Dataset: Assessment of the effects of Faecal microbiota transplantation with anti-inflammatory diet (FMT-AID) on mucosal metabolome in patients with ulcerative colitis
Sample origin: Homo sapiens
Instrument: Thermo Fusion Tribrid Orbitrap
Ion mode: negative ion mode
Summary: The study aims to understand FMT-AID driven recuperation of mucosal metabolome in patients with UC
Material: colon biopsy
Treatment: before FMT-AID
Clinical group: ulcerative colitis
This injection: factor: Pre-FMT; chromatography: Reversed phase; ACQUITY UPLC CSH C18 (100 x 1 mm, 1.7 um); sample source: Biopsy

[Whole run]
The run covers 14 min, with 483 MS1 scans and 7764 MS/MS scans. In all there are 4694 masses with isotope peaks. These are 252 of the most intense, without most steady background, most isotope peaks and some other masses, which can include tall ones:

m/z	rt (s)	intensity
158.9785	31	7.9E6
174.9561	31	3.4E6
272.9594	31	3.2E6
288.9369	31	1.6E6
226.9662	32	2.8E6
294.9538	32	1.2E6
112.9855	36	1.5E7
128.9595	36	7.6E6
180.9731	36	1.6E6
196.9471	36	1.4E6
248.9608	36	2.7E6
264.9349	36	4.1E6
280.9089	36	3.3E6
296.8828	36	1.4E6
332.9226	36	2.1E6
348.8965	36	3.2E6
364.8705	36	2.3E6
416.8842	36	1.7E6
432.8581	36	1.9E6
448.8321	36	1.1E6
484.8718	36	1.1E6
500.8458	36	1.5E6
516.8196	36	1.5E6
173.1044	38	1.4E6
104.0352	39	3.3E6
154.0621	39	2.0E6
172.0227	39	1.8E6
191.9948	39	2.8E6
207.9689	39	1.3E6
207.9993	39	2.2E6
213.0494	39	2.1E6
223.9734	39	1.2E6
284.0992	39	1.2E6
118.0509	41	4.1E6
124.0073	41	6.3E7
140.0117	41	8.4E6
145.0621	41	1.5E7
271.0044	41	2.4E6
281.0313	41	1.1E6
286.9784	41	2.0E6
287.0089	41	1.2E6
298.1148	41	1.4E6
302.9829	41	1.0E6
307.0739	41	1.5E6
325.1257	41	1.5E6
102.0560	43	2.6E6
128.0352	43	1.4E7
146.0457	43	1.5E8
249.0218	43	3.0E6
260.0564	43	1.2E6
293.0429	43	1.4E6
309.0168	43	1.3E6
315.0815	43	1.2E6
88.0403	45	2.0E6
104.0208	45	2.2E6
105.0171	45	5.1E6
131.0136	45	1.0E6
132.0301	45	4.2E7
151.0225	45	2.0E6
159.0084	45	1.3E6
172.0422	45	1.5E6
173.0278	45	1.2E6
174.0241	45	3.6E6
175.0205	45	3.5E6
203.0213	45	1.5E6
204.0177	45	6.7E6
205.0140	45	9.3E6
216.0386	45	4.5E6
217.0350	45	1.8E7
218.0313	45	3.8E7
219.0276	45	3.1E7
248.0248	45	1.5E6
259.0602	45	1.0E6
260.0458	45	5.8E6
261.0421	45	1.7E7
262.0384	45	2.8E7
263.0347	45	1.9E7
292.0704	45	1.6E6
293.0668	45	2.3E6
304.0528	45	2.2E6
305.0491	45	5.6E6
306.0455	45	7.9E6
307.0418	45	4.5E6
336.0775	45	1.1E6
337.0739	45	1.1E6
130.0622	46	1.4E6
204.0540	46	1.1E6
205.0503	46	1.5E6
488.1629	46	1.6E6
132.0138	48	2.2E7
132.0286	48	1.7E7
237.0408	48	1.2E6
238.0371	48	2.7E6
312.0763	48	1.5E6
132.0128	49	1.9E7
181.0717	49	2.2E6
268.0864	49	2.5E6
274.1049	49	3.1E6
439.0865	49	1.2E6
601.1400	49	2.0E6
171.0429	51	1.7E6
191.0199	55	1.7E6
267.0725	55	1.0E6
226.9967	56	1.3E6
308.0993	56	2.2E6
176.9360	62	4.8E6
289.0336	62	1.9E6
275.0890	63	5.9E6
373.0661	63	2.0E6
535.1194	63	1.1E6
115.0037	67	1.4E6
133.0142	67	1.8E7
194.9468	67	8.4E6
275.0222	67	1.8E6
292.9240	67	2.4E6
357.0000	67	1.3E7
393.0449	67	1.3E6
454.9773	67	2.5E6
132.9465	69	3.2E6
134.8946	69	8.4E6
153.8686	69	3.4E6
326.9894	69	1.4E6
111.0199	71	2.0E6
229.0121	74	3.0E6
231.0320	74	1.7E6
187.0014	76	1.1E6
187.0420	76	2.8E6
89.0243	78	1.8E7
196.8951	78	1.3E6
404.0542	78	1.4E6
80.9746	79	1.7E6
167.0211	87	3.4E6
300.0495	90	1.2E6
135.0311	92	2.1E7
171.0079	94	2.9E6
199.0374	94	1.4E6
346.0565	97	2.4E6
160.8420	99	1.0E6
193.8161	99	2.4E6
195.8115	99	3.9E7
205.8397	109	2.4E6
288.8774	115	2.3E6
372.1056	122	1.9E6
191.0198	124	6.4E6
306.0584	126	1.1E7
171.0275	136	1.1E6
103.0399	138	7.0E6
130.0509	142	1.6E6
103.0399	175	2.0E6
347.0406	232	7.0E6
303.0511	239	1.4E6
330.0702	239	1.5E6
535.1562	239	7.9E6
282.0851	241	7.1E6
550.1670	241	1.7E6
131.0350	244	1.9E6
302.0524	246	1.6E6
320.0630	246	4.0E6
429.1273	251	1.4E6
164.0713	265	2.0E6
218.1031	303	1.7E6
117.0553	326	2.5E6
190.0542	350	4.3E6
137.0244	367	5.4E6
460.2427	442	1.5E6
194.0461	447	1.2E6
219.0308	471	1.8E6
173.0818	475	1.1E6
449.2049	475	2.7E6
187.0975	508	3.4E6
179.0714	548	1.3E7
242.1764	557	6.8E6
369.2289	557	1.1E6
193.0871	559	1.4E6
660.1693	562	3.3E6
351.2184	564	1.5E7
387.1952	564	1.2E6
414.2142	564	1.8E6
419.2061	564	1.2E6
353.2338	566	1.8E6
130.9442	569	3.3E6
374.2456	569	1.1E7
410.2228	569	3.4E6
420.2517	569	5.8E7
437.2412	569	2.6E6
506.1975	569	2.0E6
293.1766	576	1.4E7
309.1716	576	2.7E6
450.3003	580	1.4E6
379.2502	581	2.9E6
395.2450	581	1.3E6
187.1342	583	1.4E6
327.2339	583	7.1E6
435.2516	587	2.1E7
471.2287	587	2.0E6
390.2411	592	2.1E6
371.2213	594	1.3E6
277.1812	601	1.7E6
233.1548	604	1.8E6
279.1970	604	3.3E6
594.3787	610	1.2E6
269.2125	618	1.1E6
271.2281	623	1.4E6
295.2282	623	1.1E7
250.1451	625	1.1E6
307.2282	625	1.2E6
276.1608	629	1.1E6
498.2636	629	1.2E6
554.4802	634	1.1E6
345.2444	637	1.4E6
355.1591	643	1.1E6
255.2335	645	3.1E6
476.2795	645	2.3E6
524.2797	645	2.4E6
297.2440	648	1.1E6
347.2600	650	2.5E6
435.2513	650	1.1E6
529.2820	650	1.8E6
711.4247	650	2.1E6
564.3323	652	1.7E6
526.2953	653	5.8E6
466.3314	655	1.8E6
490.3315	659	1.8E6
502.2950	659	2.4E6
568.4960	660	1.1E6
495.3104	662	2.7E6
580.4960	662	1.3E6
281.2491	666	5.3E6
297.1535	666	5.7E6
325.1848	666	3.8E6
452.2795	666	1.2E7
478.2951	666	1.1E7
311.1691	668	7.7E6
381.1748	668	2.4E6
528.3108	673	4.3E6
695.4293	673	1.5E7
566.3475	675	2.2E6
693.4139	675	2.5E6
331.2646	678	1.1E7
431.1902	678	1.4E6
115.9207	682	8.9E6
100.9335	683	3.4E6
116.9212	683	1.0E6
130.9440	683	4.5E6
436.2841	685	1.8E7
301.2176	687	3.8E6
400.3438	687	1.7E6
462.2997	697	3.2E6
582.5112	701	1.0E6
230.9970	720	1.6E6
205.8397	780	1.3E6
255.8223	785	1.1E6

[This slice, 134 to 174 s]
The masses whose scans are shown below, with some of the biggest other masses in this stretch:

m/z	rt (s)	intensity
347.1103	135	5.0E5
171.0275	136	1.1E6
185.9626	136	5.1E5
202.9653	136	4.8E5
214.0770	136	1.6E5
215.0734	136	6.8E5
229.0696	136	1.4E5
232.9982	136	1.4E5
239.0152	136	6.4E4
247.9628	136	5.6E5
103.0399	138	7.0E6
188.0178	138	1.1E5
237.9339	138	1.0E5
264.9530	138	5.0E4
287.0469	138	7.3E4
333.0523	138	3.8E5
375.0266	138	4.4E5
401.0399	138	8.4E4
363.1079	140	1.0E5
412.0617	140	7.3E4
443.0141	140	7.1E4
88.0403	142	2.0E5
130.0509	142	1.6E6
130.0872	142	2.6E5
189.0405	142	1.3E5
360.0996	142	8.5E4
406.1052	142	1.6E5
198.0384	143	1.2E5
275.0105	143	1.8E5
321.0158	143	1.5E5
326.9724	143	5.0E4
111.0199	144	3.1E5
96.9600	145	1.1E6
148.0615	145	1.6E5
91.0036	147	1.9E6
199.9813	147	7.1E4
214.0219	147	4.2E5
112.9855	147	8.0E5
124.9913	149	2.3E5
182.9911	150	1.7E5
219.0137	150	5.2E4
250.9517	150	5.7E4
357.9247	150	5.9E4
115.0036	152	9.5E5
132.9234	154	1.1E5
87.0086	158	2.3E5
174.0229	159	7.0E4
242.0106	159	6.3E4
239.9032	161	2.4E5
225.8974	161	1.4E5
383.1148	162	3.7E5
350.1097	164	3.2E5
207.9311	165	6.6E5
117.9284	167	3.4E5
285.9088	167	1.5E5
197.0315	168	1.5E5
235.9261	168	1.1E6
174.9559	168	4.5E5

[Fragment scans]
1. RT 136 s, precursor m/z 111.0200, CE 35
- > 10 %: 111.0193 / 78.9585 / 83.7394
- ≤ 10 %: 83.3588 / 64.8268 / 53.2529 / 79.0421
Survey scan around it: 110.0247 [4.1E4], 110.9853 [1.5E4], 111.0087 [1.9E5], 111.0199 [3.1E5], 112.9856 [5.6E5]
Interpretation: Tentative composition C4H3N2O2-. A better scan would help confirm this. Much of the strong signal is not assigned to this ion.

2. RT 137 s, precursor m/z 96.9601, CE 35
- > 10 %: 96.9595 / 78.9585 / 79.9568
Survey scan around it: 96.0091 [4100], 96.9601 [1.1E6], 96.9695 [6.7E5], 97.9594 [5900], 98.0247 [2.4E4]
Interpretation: Composition HO4S-; not identified further. May be an in-source fragment.

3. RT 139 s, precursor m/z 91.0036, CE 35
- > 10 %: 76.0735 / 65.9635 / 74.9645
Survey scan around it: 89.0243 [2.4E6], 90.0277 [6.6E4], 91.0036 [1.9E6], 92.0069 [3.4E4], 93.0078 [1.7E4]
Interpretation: Tentative composition C2H3O4-. A better scan would help confirm this. Much of the strong signal is not assigned to this ion.

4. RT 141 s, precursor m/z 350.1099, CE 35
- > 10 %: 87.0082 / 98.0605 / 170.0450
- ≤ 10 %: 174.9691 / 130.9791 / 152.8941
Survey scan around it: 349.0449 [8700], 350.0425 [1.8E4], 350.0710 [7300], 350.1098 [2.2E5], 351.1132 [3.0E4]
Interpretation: Ion C13H20NO10-, likely [M-H]- of C13H21NO10; structure open. A better scan would help confirm this. Confidence 0.89.
Annotated peaks: 170.0450 C7H8NO4- (C6H12O6 lost) | 98.0605 C5H8NO- | 87.0082 C3H3O3-
Possible structures for C13H21NO10 [M-H]- (probability): N-Acetyl-9-O-acetylneuraminic acid, CC(=O)NC1C(O)CC(O)(C(=O)O)OC1C(O)C(O)COC(C)=O (0.44) | 7-O-Acetyl-N-acetylneuraminic acid, CC(=O)NC1C(O)CC(O)(C(=O)O)OC1C(OC(C)=O)C(O)CO (0.13) | CC(=O)NC1C(O)CC(O)(C(=O)O)OC1C(O)C(CO)OC(C)=O (0.05) | CC(=O)NC1C(OC(C)=O)CC(O)(C(=O)O)OC1C(O)C(O)CO (0.04) | none of these (0.34)

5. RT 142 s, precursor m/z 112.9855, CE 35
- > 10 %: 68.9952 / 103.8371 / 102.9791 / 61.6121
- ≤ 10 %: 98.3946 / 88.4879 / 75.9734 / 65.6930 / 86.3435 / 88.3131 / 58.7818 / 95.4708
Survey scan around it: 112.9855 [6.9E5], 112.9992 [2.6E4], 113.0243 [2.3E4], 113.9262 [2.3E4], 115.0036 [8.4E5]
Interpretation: Tentatively Trifluoroacetic acid, O=C(O)C(F)(F)F (C2HF3O2, [M-H]-). Confidence 0.60.
Annotated peaks: 68.9952 CF3- (CO2 lost)
Possible structures for C2HF3O2 [M-H]- (probability): Trifluoroacetic acid, O=C(O)C(F)(F)F (0.60) | 2,2-difluoro-2-hydroxyacetyl fluoride, O=C(F)C(O)(F)F (0.10) | 3,3,4-trifluorodioxetane, FC1OOC1(F)F (0.05) | none of these (0.25)

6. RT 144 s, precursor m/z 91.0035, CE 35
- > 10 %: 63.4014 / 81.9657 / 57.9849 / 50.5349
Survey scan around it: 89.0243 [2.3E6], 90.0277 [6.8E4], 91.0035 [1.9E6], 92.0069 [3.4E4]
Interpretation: Tentative composition C2H3O4-. A better scan would help confirm this. Much of the strong signal is not assigned to this ion.

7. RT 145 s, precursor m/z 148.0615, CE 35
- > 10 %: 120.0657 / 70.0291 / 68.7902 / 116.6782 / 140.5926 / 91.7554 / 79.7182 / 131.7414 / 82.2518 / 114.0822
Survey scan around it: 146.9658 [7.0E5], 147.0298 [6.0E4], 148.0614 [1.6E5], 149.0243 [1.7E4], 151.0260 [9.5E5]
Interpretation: Tentative composition C5H10NO4-. Confidence 0.90.
Annotated peaks: 120.0657 C4H10NO3- (CO lost) | 70.0291 C3H4NO- (C2H6O3 lost)

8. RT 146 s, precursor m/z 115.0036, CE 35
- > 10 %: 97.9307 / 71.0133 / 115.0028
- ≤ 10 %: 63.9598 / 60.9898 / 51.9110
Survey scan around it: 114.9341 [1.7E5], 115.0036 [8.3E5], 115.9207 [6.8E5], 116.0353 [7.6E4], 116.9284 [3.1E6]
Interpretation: Ion C4H3O4-, likely [M-H]- of C4H4O4; structure open.

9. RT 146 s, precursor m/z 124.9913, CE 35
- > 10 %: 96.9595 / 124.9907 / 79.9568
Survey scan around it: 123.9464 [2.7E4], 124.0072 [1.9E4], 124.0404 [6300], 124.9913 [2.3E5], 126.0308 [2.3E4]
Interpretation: Tentatively Ethyl sulfate, CCOS(=O)(=O)O (C2H6O4S, [M-H]-). Confidence 0.52. Likely class: Organic sulfuric acids and derivatives.
Annotated peaks: 124.9907 precursor | 96.9595 HO4S- (C2H4 lost)
Possible structures for C2H6O4S [M-H]- (probability): Ethyl sulfate, CCOS(=O)(=O)O (0.52) | none of these (0.48)

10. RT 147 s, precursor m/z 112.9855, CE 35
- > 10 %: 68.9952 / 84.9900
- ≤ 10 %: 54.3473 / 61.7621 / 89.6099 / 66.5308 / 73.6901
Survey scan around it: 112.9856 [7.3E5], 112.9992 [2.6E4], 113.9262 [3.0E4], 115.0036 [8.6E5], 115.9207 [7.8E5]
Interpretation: Likely Trifluoroacetic acid, O=C(O)C(F)(F)F (C2HF3O2, [M-H]-). Confidence 0.81.
Annotated peaks: 84.9900 CF3O- (CO lost) | 68.9952 CF3- (CO2 lost)
Possible structures for C2HF3O2 [M-H]- (probability): Trifluoroacetic acid, O=C(O)C(F)(F)F (0.81) | none of these (0.19)

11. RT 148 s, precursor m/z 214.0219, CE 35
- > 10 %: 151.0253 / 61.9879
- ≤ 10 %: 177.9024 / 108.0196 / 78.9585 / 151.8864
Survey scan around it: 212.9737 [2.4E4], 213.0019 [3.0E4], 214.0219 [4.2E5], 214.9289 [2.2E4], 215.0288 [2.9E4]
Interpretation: Tentative composition C5H4N5O5-.

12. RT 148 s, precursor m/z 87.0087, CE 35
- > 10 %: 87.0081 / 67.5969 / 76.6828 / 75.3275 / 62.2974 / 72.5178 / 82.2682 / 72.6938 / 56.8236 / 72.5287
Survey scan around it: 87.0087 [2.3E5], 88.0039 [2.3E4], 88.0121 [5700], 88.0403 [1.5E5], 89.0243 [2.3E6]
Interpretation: Tentative composition C3H3O3-. A better scan would help confirm this. Much of the strong signal is not assigned to this ion.

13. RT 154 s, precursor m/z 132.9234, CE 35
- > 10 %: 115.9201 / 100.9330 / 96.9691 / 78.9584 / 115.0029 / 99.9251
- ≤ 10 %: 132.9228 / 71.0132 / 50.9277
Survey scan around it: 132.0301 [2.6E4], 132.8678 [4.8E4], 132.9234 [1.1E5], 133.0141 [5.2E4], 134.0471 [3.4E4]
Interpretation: Likely inorganic or metal-containing ion. Confidence 0.80. The spectrum may be mixed.

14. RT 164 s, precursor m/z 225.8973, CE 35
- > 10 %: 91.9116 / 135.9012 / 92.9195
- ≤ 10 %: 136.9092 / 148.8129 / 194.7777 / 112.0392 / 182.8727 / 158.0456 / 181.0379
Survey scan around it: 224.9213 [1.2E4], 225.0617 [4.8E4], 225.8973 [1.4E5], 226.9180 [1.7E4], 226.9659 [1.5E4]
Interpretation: Likely inorganic or metal-containing ion. Confidence 0.80.

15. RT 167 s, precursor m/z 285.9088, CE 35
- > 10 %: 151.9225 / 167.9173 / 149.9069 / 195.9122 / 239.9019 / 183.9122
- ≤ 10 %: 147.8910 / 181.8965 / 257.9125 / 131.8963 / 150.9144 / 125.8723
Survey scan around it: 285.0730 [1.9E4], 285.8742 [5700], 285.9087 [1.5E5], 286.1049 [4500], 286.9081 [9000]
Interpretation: Likely inorganic or metal-containing ion. Confidence 0.80.

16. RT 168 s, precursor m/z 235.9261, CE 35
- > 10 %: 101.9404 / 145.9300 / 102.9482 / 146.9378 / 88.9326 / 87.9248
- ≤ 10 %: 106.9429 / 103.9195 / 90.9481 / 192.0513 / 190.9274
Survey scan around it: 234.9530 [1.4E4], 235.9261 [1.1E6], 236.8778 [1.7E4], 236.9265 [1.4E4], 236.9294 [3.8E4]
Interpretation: Likely inorganic or metal-containing ion. Confidence 0.80.

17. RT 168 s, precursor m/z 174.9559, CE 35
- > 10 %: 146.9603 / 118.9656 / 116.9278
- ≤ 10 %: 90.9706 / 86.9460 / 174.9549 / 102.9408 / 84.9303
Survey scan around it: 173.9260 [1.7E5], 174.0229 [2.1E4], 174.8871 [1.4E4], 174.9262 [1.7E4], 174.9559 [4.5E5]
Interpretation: Likely calcium adduct ion: CaC3H3O6-. Confidence 0.89.

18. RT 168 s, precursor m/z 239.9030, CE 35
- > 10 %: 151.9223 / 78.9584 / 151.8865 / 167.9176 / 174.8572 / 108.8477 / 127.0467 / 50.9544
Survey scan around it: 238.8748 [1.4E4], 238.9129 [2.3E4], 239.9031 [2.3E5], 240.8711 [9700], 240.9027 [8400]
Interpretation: Likely inorganic or metal-containing ion. Confidence 0.65.

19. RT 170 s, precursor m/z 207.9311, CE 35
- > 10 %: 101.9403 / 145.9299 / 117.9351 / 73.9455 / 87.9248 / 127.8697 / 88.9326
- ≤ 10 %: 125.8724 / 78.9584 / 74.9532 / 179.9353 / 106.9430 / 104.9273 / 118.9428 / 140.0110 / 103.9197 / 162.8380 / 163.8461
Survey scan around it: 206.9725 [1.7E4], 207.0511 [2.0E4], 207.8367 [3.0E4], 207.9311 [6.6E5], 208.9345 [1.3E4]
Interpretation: Likely inorganic or metal-containing ion. Confidence 0.80.

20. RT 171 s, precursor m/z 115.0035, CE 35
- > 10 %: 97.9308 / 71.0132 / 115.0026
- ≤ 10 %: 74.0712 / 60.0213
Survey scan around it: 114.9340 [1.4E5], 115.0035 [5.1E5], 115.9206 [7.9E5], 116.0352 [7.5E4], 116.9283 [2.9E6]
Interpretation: Composition C4H3O4-; not identified further. A better scan would help confirm this.

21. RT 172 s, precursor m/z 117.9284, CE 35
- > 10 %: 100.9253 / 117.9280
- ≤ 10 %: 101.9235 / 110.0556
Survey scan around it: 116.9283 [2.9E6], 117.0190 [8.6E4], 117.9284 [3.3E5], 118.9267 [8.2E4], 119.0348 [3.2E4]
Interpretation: Likely inorganic or metal-containing ion. Confidence 0.65.

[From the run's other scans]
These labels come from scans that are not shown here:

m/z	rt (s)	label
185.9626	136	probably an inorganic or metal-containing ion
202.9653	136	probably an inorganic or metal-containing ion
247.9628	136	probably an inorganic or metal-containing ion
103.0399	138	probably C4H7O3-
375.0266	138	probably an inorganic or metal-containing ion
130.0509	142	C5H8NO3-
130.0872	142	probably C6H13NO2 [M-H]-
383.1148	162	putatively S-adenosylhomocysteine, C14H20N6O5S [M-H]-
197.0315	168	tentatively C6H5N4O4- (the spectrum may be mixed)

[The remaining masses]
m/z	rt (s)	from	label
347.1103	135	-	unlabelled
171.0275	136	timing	probably [M-H+HCOONa]- of the molecule that gives 103.0399 (C4H8O3)
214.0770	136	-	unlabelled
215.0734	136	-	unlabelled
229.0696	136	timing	probably [2M+Na-2H]- of the molecule that gives 103.0399 (C4H8O3)
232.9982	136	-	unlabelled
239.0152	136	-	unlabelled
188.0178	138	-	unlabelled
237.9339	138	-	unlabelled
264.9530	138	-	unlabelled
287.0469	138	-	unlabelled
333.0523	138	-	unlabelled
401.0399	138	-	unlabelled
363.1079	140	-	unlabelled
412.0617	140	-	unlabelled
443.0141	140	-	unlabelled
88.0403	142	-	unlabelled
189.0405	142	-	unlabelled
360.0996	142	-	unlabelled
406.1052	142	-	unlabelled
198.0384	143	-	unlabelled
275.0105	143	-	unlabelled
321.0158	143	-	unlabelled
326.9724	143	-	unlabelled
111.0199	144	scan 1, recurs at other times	tentatively C4H3N2O2- (the spectrum may be mixed) (perhaps background, or a peak's tail)
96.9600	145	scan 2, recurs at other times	probably HO4S- (perhaps background, or a peak's tail)
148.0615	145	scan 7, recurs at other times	tentatively C5H10NO4- (perhaps background, or a peak's tail)
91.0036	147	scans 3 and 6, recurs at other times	tentatively C2H3O4- (the spectrum may be mixed) (perhaps background, or a peak's tail)
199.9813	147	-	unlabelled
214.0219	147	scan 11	tentatively C5H4N5O5-
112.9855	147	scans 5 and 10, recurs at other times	likely Trifluoroacetic acid, C2HF3O2 [M-H]-, usually a lab contaminant (perhaps background, or a peak's tail)
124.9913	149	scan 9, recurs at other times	tentatively Ethyl sulfate, C2H6O4S [M-H]- (perhaps background, or a peak's tail)
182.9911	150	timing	probably [M-H+HCOONa]- of the molecule that gives 115.0036 (C4H4O4)
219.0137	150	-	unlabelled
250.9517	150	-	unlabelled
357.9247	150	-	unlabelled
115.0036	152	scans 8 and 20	probably C4H4O4 [M-H]-
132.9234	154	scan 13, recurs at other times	probably an inorganic or metal-containing ion (perhaps background, or a peak's tail)
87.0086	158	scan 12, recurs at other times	tentatively C3H3O3- (the spectrum may be mixed) (perhaps background, or a peak's tail)
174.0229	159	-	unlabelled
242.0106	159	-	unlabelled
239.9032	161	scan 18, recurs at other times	probably an inorganic or metal-containing ion (perhaps background, or a peak's tail)
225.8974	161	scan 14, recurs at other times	probably an inorganic or metal-containing ion (perhaps background, or a peak's tail)
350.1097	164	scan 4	probably C13H21NO10 [M-H]-
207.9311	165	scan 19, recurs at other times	probably an inorganic or metal-containing ion (perhaps background, or a peak's tail)
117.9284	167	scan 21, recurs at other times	probably an inorganic or metal-containing ion (perhaps background, or a peak's tail)
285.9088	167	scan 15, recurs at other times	probably an inorganic or metal-containing ion (perhaps background, or a peak's tail)
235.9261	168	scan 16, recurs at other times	probably an inorganic or metal-containing ion (perhaps background, or a peak's tail)
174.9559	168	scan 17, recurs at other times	probably a calcium adduct ion (perhaps background, or a peak's tail)

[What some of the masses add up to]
- At 138 s, 3 masses probably come from one molecule, C4H8O3: 103.0399 [M-H]-, 171.0275 [M-H+HCOONa]- and 229.0696 [2M+Na-2H]-.
- At 152 s, 2 masses probably come from one molecule, C4H4O4: 115.0036 [M-H]- and 182.9911 [M-H+HCOONa]-.